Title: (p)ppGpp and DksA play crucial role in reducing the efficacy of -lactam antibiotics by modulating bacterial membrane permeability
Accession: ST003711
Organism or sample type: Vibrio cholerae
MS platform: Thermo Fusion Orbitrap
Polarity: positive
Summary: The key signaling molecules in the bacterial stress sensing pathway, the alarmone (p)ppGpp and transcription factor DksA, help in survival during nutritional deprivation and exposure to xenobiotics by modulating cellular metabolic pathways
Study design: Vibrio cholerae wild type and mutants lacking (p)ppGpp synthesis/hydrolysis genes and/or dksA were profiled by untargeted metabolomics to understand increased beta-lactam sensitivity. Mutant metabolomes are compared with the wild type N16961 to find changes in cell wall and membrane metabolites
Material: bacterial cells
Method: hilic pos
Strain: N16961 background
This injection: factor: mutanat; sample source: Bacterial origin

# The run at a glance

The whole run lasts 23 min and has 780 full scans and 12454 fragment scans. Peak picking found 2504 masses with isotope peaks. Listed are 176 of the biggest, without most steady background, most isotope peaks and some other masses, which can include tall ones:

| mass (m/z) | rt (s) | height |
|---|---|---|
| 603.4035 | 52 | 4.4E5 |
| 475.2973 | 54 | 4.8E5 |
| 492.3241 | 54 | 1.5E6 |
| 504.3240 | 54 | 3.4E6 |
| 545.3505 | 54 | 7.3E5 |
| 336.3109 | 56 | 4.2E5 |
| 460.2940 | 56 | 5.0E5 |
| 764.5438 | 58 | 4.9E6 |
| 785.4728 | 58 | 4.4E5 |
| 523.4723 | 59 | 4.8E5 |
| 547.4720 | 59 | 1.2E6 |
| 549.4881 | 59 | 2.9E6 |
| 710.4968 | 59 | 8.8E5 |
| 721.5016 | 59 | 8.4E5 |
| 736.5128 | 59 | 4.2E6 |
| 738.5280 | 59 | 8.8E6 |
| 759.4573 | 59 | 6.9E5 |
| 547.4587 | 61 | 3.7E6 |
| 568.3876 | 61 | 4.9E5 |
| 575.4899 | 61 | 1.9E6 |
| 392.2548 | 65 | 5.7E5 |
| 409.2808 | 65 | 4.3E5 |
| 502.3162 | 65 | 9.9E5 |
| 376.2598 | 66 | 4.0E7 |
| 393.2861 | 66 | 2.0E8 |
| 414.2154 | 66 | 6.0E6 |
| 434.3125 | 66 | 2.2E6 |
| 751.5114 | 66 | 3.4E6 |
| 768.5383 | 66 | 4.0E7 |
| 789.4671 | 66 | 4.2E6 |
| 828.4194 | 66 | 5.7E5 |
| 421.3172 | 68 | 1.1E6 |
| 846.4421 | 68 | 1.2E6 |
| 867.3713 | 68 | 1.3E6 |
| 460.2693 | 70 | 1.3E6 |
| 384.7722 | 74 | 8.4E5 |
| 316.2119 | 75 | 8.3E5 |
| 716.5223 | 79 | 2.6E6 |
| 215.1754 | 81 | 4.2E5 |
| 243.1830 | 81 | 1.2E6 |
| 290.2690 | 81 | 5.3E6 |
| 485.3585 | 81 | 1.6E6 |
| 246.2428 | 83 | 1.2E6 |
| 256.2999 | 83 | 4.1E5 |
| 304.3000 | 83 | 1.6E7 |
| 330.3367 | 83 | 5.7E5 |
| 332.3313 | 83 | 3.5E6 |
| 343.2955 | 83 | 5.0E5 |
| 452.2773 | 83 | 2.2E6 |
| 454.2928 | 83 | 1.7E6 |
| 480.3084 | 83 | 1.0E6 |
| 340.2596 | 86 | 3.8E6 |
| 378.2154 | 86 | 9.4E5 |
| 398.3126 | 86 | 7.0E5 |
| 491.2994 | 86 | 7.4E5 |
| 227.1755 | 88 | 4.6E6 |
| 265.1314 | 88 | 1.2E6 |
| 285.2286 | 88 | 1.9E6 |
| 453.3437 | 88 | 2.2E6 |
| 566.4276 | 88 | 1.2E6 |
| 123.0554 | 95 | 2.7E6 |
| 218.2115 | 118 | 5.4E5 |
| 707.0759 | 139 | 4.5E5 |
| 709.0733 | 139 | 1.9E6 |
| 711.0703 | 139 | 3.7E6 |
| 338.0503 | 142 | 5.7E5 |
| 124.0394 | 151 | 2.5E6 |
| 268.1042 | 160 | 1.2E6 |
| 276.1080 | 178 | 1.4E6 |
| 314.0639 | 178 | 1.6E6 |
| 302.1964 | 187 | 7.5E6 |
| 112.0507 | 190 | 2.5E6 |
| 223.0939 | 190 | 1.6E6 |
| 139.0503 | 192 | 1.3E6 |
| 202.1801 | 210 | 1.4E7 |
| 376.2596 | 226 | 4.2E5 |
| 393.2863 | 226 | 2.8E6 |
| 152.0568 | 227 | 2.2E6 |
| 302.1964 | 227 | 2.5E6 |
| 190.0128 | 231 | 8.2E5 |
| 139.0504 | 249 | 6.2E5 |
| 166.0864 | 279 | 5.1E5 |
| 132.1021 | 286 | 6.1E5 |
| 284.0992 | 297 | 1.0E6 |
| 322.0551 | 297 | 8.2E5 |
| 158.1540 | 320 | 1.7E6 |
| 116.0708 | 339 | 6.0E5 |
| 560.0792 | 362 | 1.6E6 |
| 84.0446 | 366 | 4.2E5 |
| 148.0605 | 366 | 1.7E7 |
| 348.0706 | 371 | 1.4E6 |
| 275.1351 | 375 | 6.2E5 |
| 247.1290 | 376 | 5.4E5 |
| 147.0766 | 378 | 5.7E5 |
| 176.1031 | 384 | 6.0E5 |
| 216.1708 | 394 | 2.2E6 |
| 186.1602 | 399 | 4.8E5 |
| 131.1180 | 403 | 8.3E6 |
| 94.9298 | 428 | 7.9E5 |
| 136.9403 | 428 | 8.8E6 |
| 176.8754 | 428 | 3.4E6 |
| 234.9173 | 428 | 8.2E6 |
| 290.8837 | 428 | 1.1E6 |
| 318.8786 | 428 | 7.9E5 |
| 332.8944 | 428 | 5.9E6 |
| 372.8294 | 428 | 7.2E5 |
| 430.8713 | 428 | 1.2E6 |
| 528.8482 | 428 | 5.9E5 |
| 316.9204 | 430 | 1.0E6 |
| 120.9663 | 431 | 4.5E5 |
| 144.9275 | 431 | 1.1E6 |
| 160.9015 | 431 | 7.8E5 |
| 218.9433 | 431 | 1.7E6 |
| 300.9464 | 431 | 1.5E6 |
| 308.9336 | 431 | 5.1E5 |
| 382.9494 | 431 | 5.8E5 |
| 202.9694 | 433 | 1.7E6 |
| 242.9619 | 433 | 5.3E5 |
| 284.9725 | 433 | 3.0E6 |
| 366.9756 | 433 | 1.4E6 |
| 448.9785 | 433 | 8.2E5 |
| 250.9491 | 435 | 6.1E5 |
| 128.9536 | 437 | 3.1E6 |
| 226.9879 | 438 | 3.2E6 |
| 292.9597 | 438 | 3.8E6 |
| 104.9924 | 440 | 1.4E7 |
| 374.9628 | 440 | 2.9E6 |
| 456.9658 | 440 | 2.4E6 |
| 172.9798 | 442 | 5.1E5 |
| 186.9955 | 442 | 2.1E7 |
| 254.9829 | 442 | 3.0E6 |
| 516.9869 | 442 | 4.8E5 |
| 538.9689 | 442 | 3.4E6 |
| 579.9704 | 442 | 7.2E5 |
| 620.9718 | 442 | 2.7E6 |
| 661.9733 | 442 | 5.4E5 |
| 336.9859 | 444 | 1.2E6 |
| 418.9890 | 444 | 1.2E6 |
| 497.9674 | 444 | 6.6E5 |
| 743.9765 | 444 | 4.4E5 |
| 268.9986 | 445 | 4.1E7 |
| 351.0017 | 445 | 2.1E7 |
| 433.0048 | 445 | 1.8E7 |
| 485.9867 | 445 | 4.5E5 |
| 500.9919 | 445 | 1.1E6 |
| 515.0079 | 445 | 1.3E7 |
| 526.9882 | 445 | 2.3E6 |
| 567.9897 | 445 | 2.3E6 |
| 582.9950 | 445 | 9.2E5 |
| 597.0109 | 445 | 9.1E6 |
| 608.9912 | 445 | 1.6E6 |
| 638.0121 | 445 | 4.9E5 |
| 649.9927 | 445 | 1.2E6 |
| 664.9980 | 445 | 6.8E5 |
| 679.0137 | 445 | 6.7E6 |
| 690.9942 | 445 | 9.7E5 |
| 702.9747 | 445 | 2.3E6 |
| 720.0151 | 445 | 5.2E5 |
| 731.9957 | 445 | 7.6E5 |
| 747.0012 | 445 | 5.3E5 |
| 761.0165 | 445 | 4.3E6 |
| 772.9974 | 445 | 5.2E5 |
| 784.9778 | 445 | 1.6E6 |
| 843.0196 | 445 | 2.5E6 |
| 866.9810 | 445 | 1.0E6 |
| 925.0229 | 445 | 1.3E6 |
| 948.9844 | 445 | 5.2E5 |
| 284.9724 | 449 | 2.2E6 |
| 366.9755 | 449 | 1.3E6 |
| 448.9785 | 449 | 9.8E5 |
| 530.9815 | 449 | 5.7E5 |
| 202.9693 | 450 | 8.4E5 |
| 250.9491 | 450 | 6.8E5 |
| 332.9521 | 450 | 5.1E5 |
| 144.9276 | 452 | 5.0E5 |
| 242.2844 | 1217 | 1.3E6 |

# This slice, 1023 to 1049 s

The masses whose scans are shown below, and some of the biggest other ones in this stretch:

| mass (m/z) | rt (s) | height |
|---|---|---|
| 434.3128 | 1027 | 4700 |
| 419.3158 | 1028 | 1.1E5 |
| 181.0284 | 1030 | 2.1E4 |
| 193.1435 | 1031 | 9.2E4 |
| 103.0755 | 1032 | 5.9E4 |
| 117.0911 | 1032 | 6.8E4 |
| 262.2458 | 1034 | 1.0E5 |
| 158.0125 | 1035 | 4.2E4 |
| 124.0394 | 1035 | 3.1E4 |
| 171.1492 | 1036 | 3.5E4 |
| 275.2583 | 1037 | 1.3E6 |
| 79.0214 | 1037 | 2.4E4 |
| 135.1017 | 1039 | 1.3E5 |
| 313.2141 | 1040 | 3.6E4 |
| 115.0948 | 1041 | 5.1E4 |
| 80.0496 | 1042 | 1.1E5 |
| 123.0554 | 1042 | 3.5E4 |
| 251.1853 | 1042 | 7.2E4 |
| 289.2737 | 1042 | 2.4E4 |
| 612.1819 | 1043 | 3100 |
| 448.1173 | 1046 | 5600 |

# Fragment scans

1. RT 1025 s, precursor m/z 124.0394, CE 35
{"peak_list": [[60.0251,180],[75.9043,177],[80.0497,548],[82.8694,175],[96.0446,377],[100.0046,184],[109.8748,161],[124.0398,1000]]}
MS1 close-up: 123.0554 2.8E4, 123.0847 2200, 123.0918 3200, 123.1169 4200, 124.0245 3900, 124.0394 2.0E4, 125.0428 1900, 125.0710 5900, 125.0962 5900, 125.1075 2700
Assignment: [M+H]+ of C6H5NO2; best candidate, uncertain: nicotinic acid, O=C(O)c1cccnc1. Estimated probability 0.61. Likely class: Pyridines and derivatives.
Chance of each structure for C6H5NO2 [M+H]+: nicotinic acid, O=C(O)c1cccnc1 0.61 | Isonicotinic acid, O=C(O)c1ccncc1 0.26 | none of these 0.13
Peak formulas, by exact mass: 124.0398 precursor | 96.0446 C5H6NO+ (CO lost) | 80.0497 C5H6N+ (CO2 lost)

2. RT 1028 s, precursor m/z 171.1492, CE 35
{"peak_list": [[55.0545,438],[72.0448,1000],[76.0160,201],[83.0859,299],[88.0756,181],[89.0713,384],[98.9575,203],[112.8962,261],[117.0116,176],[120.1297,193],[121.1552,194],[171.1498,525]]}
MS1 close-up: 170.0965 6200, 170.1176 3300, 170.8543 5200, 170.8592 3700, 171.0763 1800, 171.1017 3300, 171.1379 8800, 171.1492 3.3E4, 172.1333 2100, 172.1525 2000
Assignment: [M+H]+ of C9H18N2O; best candidate, uncertain: 3-Cyclohexyl-1,1-dimethylurea, CN(C)C(=O)NC1CCCCC1. Estimated probability 0.57.
Chance of each structure for C9H18N2O [M+H]+: 3-Cyclohexyl-1,1-dimethylurea, CN(C)C(=O)NC1CCCCC1 0.57 | N,N,4,4,6-pentamethyl-5,6-dihydro-1,3-oxazin-2-amine, CC1CC(C)(C)N=C(N(C)C)O1 0.05 | none of these 0.38
Peak formulas, by exact mass: 171.1498 precursor | 89.0713 C3H9N2O+ (C6H10 lost) | 88.0756 C4H10NO+ (C5H9N lost) | 83.0859 C6H11+ (C3H8N2O lost) | 72.0448 C3H6NO+ (C6H13N lost) | 55.0545 C4H7+

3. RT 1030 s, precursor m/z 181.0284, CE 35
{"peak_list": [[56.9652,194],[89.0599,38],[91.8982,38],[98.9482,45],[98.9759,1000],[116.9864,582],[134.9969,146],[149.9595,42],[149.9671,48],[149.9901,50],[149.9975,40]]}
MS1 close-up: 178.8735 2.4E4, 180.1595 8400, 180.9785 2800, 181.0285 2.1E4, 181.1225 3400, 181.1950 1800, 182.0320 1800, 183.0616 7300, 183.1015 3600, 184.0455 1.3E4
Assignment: Likely inorganic or metal-containing ion. Estimated probability 0.80.

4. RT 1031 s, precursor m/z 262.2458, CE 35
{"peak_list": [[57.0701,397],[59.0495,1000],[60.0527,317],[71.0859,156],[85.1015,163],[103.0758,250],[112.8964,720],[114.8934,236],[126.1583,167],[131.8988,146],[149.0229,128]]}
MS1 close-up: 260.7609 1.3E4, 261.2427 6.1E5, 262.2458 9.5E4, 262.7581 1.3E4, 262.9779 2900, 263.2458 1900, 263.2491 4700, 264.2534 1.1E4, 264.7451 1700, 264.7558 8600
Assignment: Ion C15H33O3+, likely [M+H]+ of C15H32O3; structure open. Estimated probability 0.90. Likely class: Organooxygen compounds. What was isolated is the M+1 isotope of that ion.

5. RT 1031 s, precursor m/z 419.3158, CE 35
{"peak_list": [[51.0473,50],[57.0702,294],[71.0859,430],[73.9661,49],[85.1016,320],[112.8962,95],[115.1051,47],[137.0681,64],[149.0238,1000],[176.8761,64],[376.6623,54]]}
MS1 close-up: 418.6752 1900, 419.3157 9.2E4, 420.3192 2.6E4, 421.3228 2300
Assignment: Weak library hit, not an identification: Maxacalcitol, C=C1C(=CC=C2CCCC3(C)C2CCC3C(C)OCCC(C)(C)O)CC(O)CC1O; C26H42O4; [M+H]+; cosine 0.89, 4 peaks. Formula candidates: C26H43O4+, score 0.82. The first would be C26H42O4 as [M+H]+. Assuming C26H43O4+: peaks explained: 149.0238 C8H5O3+, 85.1016 C6H13+, 71.0859 C5H11+, 57.0702 C4H9+.

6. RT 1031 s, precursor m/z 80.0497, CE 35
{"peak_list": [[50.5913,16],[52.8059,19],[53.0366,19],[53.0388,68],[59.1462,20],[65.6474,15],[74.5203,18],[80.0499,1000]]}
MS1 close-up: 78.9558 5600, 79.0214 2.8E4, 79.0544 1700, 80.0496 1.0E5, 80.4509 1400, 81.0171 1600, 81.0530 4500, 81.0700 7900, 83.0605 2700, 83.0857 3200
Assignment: Best ion formula, uncertain: C5H6N+.

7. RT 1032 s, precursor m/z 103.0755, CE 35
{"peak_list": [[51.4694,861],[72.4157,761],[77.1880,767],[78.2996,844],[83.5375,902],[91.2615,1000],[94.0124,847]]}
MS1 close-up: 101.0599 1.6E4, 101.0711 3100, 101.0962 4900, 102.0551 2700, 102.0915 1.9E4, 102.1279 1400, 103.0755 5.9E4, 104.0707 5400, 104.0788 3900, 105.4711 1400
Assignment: Best ion formula, uncertain: C5H11O2+. May be an in-source fragment. Some main peaks are unassigned, so the spectrum may be mixed.

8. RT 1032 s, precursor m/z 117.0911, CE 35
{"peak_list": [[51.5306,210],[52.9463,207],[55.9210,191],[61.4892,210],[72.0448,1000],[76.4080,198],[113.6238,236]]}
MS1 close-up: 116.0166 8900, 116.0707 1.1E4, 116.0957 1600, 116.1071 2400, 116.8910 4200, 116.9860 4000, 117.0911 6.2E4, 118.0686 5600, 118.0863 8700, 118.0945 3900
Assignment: Ion C6H13O2+, likely [M+H]+ of C6H12O2; structure open. Some main peaks are unassigned, so the spectrum may be mixed.

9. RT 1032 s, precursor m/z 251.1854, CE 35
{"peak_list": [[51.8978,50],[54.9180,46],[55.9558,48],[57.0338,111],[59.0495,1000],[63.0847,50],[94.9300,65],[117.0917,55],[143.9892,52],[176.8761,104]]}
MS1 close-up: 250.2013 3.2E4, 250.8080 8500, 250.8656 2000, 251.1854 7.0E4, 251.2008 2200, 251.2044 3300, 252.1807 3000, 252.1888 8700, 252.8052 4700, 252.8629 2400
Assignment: Ion C12H27O5+, likely [M+H]+ of C12H26O5; structure open. Estimated probability 0.93. Likely class: Organooxygen compounds. A better scan would help confirm this.
Chance of each structure for C12H26O5 [M+H]+: Tetrapropylene glycol, CC(O)COC(C)COC(C)COC(C)CO 0.48 | CC(O)COCC(C)OC(C)COCC(C)O 0.06 | 1-[2-[2-(2-hydroxypropoxy)propoxy]propoxy]propan-2-ol, CC(O)COCC(C)OCC(C)OCC(C)O 0.05 | 3-[3-[3-(3-hydroxypropoxy)propoxy]propoxy]propan-1-ol, OCCCOCCCOCCCOCCCO 0.03 | none of these 0.38
Peak formulas, by exact mass: 117.0917 C6H13O2+ | 59.0495 C3H7O+ | 57.0338 C3H5O+

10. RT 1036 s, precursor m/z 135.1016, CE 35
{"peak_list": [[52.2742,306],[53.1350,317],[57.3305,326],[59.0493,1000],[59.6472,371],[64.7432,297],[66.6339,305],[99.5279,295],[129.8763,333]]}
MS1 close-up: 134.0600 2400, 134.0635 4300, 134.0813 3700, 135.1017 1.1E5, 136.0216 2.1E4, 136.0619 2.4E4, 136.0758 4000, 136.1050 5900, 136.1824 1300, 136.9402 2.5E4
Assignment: Composition C6H15O3+; not identified further. A better scan would help confirm this. Some main peaks are unassigned, so the spectrum may be mixed.

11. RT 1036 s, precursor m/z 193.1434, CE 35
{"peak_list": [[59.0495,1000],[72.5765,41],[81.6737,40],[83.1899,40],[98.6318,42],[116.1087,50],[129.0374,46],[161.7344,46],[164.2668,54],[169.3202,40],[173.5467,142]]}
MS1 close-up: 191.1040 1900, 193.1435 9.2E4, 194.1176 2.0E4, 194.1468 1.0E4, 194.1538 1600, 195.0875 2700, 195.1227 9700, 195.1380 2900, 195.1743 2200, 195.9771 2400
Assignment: Composition C9H21O4+; not identified further. Estimated probability 0.90.
Peak formulas, by exact mass: 59.0495 C3H7O+

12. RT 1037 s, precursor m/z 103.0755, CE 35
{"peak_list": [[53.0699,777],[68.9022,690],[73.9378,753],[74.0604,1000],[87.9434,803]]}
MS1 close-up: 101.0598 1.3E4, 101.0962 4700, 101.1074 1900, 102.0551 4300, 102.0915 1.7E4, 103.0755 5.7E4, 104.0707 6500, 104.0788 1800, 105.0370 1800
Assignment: Ion C5H11O2+, likely [M+H]+ of C5H10O2; structure open. Some main peaks are unassigned, so the spectrum may be mixed.

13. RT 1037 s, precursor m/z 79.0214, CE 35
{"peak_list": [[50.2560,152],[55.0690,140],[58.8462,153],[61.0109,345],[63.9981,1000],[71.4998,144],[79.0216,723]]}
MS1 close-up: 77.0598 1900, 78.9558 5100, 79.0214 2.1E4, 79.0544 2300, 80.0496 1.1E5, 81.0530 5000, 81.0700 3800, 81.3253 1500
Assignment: Ion C2H7OS+, likely [M+H]+ of C2H6OS; structure open. Estimated probability 0.77.
Chance of each structure for C2H6OS [M+H]+: Dimethyl sulfoxide, C[S+](C)[O-] 0.14 | 2-Mercaptoethanol, OCCS 0.03 | none of these 0.83
Peak formulas, by exact mass: 79.0216 precursor | 61.0109 C2H5S+ (H2O lost)

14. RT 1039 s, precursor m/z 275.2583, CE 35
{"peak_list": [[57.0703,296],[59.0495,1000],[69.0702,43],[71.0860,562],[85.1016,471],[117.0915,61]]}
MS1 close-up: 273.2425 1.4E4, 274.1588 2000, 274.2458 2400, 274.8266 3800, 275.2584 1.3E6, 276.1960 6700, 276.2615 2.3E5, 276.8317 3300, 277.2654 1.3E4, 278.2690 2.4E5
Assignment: Ion C16H35O3+, likely [M+H]+ of C16H34O3; structure open. Estimated probability 0.99.
Chance of each structure for C16H34O3 [M+H]+: 1-(1-decoxypropan-2-yloxy)propan-2-ol, CCCCCCCCCCOCC(C)OCC(C)O 0.11 | CC(C)CCCC(C)CCOCC(C)OCC(C)O (in silico) 0.08 | none of these 0.81
Peak formulas, by exact mass: 117.0915 C6H13O2+ | 85.1016 C6H13+ | 71.0860 C5H11+ | 69.0702 C5H9+ | 59.0495 C3H7O+ | 57.0703 C4H9+

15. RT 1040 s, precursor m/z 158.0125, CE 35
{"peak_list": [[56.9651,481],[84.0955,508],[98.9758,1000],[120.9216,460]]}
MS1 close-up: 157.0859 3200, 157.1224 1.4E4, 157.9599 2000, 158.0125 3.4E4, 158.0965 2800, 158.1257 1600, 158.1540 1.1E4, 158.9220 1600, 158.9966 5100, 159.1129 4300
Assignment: Likely inorganic or metal-containing ion. Estimated probability 0.65.

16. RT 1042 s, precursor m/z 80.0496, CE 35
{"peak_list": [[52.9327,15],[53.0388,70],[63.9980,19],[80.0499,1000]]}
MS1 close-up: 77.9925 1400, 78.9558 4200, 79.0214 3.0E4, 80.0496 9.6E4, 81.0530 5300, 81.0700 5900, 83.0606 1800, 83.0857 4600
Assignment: Composition C5H6N+; not identified further. Estimated probability 0.99.
Peak formulas, by exact mass: 80.0499 precursor | 53.0388 C4H5+ (HCN lost)

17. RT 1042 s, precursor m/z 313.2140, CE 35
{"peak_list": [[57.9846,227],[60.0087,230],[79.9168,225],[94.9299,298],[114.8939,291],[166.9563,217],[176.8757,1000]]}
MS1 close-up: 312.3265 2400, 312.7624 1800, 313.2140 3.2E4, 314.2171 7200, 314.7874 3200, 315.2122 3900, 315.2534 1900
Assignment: Composition C16H34KO3+; not identified further. Another ion of the same compound would help confirm this. Some main peaks are unassigned, so the spectrum may be mixed.

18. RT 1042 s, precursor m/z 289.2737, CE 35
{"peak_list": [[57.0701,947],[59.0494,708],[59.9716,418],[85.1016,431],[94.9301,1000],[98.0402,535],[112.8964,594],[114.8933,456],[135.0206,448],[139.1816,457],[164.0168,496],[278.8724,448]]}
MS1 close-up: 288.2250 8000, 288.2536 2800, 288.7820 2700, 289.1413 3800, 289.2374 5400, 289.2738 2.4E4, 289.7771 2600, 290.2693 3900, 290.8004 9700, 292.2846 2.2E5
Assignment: Best ion formula, uncertain: C17H37O3+. A better scan would help confirm this. Some main peaks are unassigned, so the spectrum may be mixed.

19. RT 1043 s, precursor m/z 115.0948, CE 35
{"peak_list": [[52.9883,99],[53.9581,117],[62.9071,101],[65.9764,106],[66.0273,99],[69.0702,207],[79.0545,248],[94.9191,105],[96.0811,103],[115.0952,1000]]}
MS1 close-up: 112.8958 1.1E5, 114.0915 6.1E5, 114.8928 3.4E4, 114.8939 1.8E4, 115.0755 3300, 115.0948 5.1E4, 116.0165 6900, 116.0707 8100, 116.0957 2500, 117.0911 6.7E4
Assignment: Composition C6H12NO+; not identified further. What was isolated is the M+1 isotope of that ion. The spectrum may be mixed.

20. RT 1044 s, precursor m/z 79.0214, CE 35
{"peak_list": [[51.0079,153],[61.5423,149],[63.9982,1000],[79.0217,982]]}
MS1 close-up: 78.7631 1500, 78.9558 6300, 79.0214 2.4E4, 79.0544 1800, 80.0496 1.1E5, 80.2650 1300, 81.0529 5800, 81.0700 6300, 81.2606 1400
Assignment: [M+H]+ of C2H6OS, probably Dimethyl sulfoxide, C[S+](C)[O-]. A better scan would help confirm this. Estimated probability 0.84.
Chance of each structure for C2H6OS [M+H]+: Dimethyl sulfoxide, C[S+](C)[O-] 0.84 | none of these 0.16

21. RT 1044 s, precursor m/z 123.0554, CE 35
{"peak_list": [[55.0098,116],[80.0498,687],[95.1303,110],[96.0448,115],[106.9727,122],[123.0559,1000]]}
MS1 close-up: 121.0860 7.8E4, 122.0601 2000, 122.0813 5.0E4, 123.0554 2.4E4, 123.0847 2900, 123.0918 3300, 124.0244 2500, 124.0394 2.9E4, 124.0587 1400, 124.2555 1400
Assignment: Tentatively Isonicotinamide, NC(=O)c1ccncc1 or a related isomer (C6H6N2O, [M+H]+). Estimated probability 0.53.
Peak formulas, by exact mass: 123.0559 precursor | 96.0448 C5H6NO+ (HCN lost) | 80.0498 C5H6N+ (HNCO lost)

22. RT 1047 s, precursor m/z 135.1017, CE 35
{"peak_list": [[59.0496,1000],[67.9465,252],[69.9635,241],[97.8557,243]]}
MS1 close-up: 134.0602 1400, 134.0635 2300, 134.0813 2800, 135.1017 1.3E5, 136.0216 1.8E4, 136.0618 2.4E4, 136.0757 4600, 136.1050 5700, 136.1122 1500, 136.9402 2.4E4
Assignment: Ion C6H15O3+, likely [M+H]+ of C6H14O3; structure open. Estimated probability 0.83.
Chance of each structure for C6H14O3 [M+H]+: 1,2,6-Hexanetriol, OCCCCC(O)CO 0.35 | Diglyme, COCCOCCOC 0.19 | poly(propylene glycol) macromolecule, CC(O)COC(C)CO 0.08 | none of these 0.38
Peak formulas, by exact mass: 59.0496 C3H7O+ (C3H8O2 lost)

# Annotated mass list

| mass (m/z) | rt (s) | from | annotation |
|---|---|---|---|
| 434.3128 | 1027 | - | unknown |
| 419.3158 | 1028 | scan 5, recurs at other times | unknown (perhaps background, or a peak's tail) |
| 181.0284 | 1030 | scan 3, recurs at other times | probably an inorganic or metal-containing ion (perhaps background, or a peak's tail) |
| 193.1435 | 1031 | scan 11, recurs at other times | C9H21O4+ (perhaps background, or a peak's tail) |
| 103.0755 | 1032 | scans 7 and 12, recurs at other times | probably C5H10O2 [M+H]+ (the spectrum may be mixed) (perhaps background, or a peak's tail) |
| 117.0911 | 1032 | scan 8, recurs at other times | probably C6H12O2 [M+H]+ (the spectrum may be mixed) (perhaps background, or a peak's tail) |
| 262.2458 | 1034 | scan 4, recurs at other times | perhaps an isotope peak of C15H33O3+ (perhaps background, or a peak's tail) |
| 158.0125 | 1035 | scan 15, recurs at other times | probably an inorganic or metal-containing ion (perhaps background, or a peak's tail) |
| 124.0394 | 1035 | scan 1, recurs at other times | tentatively nicotinic acid, C6H5NO2 [M+H]+ (perhaps background, or a peak's tail) |
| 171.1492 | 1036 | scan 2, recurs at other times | tentatively 3-Cyclohexyl-1,1-dimethylurea, C9H18N2O [M+H]+ (perhaps background, or a peak's tail) |
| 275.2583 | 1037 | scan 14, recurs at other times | probably C16H34O3 [M+H]+ (perhaps background, or a peak's tail) |
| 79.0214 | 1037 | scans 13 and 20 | likely Dimethyl sulfoxide, C2H6OS [M+H]+, usually a lab contaminant |
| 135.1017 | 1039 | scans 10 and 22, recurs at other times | probably C6H14O3 [M+H]+ (perhaps background, or a peak's tail) |
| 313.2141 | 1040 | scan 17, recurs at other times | probably C16H34KO3+ (the spectrum may be mixed) (perhaps background, or a peak's tail) |
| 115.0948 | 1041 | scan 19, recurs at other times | perhaps an isotope peak of C6H12NO+ (perhaps background, or a peak's tail) |
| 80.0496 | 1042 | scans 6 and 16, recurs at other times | tentatively C5H6N+ (perhaps background, or a peak's tail) |
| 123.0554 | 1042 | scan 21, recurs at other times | tentatively Isonicotinamide or an isomer, C6H6N2O [M+H]+ (perhaps background, or a peak's tail) |
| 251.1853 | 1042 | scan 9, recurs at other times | probably C12H26O5 [M+H]+ (perhaps background, or a peak's tail) |
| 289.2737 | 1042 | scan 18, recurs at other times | tentatively C17H37O3+ (the spectrum may be mixed) (perhaps background, or a peak's tail) |
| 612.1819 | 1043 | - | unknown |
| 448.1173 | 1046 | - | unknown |